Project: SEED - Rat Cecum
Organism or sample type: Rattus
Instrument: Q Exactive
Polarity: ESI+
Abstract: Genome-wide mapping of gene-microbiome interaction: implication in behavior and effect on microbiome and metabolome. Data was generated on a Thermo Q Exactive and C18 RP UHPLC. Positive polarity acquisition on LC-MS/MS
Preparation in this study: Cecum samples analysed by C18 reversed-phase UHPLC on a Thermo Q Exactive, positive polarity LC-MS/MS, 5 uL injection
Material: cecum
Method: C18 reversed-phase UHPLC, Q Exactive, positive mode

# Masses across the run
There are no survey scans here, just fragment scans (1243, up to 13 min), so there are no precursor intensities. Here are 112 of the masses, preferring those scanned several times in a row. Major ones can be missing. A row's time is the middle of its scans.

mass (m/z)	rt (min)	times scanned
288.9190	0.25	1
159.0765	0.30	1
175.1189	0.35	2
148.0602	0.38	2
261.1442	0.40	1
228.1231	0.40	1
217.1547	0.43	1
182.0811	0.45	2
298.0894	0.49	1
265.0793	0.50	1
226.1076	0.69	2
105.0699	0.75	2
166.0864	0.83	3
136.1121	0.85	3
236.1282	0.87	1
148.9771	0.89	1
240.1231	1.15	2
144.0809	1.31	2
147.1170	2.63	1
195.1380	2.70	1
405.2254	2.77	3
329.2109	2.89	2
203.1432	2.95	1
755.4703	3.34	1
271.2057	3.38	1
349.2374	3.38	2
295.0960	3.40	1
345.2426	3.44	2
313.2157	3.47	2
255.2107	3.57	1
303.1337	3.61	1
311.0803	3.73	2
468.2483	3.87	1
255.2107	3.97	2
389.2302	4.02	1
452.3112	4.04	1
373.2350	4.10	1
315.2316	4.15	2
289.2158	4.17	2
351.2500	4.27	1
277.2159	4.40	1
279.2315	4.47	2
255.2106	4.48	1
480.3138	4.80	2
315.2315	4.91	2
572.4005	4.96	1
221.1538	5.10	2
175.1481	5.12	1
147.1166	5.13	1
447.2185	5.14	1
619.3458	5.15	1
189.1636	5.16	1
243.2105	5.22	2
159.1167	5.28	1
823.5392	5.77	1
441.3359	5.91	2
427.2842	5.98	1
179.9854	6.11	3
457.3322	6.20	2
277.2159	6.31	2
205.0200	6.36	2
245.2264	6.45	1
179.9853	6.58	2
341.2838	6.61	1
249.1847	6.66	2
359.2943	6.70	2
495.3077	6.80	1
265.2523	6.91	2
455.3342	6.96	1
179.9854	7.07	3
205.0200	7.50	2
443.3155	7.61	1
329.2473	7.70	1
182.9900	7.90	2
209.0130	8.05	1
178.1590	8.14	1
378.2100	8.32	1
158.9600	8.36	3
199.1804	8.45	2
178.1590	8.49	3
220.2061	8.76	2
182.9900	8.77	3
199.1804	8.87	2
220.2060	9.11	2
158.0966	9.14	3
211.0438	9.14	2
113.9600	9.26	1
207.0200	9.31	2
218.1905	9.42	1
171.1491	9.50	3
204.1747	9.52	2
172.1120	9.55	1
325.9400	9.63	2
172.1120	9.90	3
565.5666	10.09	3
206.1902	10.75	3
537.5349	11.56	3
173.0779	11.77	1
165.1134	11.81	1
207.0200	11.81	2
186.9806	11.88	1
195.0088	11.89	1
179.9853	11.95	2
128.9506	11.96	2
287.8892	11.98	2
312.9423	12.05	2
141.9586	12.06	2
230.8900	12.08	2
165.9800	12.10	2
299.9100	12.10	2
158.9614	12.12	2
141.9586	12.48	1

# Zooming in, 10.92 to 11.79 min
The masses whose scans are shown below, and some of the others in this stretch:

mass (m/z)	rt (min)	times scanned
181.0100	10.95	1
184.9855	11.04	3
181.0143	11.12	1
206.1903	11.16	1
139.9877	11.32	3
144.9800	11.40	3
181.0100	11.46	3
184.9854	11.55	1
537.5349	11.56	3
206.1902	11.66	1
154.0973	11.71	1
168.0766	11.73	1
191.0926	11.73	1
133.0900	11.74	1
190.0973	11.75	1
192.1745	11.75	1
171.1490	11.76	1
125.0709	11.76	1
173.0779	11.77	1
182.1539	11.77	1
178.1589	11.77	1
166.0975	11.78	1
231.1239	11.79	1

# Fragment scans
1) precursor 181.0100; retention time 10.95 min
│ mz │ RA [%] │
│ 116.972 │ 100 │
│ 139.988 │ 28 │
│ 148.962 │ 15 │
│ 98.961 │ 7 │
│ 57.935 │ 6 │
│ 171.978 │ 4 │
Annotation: Likely inorganic or metal-containing ion.

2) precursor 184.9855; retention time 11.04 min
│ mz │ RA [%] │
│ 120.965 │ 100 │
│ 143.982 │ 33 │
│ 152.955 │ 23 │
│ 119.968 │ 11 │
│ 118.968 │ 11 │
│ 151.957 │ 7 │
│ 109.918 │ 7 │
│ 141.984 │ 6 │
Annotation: Likely inorganic or metal-containing ion.

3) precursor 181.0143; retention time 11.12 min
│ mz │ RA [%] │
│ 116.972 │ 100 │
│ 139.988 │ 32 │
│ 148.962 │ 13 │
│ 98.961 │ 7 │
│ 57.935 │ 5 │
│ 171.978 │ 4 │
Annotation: Likely inorganic or metal-containing ion.

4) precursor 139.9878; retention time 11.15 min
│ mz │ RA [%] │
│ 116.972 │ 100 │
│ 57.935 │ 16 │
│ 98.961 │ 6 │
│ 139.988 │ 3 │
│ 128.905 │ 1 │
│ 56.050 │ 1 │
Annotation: Likely inorganic or metal-containing ion.

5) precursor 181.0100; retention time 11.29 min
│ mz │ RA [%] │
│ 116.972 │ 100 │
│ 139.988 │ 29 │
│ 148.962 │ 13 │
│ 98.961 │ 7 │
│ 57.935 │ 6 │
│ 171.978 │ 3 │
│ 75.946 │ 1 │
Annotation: Likely inorganic or metal-containing ion.

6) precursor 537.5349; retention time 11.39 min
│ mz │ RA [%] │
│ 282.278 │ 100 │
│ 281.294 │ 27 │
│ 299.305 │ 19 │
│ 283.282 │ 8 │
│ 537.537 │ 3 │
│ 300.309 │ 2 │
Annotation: [M+H]+ of C34H68N2O2; a weak lead is N-[2-(hexadecanoylamino)ethyl]hexadecanamide, CCCCCCCCCCCCCCCC(=O)NCCNC(=O)CCCCCCCCCCCCCCC or something close to it. Class: Fatty Acyls.
Annotated peaks: 281.294 = C18H37N2+ | 282.278 = C18H36NO+ | 299.305 = C18H39N2O+ | 537.537 = precursor

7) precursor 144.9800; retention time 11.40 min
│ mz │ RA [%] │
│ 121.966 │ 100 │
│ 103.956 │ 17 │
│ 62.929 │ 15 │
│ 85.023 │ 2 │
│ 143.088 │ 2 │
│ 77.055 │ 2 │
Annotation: Likely inorganic or metal-containing ion. This scan alone may not settle the call.

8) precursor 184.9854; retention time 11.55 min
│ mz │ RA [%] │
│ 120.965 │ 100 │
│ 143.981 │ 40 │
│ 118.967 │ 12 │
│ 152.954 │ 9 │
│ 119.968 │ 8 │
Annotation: Likely inorganic or metal-containing ion.

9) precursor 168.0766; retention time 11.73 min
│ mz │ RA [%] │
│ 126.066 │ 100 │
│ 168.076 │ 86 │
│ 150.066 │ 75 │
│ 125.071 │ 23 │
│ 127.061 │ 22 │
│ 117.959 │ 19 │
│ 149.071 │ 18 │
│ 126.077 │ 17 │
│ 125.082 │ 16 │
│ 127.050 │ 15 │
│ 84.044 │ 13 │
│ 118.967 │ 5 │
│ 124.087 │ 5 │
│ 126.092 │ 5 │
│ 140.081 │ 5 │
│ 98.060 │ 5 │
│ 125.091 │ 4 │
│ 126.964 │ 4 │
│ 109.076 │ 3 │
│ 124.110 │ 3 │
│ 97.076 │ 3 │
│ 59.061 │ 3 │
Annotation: Likely formula C7H9N3O2 ([M+H]+, ion C7H10N3O2+).
Annotated peaks: 84.044 = C4H6NO+ | 98.060 = C5H8NO+ | 124.087 = C6H10N3+ | 125.071 = C6H9N2O+ | 126.066 = C5H8N3O+ | 127.050 = C5H7N2O2+ | 140.081 = C6H10N3O+ | 150.066 = C7H8N3O+ | 168.076 = precursor

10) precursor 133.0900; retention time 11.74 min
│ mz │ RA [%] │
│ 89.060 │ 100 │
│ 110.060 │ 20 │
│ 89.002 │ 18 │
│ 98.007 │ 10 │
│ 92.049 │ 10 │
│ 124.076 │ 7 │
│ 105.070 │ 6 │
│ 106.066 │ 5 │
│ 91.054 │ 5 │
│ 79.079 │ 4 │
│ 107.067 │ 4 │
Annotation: By mass alone: 105.070 C8H9+, 92.049 C6H6N+. No confident formula. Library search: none.

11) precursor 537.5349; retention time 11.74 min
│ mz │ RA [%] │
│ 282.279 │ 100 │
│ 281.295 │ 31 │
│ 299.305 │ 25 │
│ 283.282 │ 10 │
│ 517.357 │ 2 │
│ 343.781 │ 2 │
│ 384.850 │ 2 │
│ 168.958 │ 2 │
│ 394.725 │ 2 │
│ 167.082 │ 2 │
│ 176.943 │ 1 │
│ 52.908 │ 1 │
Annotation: [M+H]+ of C34H68N2O2; a weak lead is N-[2-(hexadecanoylamino)ethyl]hexadecanamide, CCCCCCCCCCCCCCCC(=O)NCCNC(=O)CCCCCCCCCCCCCCC or something close to it. Class: Fatty Acyls.
Annotated peaks: 281.295 = C18H37N2+ | 282.279 = C18H36NO+ | 299.305 = C18H39N2O+

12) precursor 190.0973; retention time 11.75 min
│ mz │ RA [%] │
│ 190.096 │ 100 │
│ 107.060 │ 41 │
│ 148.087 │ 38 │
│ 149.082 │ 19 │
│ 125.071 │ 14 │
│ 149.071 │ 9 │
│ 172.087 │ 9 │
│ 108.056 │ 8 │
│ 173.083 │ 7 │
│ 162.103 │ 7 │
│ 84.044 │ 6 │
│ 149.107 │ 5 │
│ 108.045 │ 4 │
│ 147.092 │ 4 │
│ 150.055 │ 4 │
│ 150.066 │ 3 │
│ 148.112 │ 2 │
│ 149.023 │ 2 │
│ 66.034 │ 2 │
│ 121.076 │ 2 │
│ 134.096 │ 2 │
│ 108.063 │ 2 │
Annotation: Precursor loses H2O to 172.087, CO to 162.103, C2H2O to 148.087. By mass alone: 172.087 C10H10N3+, 162.103 C9H12N3+, 149.082 C7H9N4+, 148.087 C8H10N3+, 147.092 C9H11N2+, 108.056 C5H6N3+, 108.045 C6H6NO+, 107.060 C6H7N2+, 84.044 C4H6NO+, 66.034 C4H4N+. No confident formula. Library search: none.

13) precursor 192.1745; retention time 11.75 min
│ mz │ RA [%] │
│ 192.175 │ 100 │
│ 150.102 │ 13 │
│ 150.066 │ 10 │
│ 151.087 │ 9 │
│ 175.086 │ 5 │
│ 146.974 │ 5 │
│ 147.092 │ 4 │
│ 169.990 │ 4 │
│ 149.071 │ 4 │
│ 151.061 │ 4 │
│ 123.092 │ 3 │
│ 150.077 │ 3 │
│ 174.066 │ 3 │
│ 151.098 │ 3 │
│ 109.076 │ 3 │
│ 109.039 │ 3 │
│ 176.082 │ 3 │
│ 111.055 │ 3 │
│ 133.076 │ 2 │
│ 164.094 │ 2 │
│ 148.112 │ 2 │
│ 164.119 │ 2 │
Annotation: Composition C13H22N+; not identified further. This scan alone may not settle the call.

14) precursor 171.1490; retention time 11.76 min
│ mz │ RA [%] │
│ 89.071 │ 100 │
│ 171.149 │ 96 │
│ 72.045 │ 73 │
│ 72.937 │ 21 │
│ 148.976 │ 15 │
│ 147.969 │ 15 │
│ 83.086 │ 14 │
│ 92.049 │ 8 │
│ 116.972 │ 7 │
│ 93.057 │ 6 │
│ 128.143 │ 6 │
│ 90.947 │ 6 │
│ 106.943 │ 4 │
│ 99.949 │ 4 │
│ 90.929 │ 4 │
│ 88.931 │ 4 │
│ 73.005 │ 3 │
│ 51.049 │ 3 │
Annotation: Tentatively 3-Cyclohexyl-1,1-dimethylurea, CN(C)C(=O)NC1CCCCC1 (C9H18N2O, [M+H]+).
Possible structures for C9H18N2O [M+H]+ (probability): 3-Cyclohexyl-1,1-dimethylurea, CN(C)C(=O)NC1CCCCC1 0.59 | not listed 0.41
Annotated peaks: 72.045 = C3H6NO+ | 83.086 = C6H11+ | 89.071 = C3H9N2O+ | 92.049 = C6H6N+ | 128.143 = C8H18N+ | 171.149 = precursor

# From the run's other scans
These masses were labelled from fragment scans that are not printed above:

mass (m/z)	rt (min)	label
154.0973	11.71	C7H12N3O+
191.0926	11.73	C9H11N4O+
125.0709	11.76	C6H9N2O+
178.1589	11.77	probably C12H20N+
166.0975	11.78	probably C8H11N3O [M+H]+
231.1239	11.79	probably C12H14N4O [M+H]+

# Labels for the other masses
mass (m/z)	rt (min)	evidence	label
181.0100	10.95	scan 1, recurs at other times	probably an inorganic or metal-containing ion (perhaps background, or a peak's tail)
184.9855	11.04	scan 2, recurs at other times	probably an inorganic or metal-containing ion (perhaps background, or a peak's tail)
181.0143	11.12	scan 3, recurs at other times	probably an inorganic or metal-containing ion (perhaps background, or a peak's tail)
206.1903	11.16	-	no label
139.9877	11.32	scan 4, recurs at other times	probably an inorganic or metal-containing ion (perhaps background, or a peak's tail)
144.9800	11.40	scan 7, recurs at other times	probably an inorganic or metal-containing ion (perhaps background, or a peak's tail)
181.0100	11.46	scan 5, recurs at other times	probably an inorganic or metal-containing ion (perhaps background, or a peak's tail)
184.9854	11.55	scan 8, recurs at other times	probably an inorganic or metal-containing ion (perhaps background, or a peak's tail)
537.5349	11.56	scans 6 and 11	tentatively N-[2-(hexadecanoylamino)ethyl]hexadecanamide or an isomer, C34H68N2O2 [M+H]+, usually a lab contaminant
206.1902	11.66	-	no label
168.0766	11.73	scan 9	probably C7H9N3O2 [M+H]+
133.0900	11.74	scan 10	no label
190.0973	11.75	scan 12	no label
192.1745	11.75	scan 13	probably C13H22N+
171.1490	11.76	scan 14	tentatively 3-Cyclohexyl-1,1-dimethylurea, C9H18N2O [M+H]+
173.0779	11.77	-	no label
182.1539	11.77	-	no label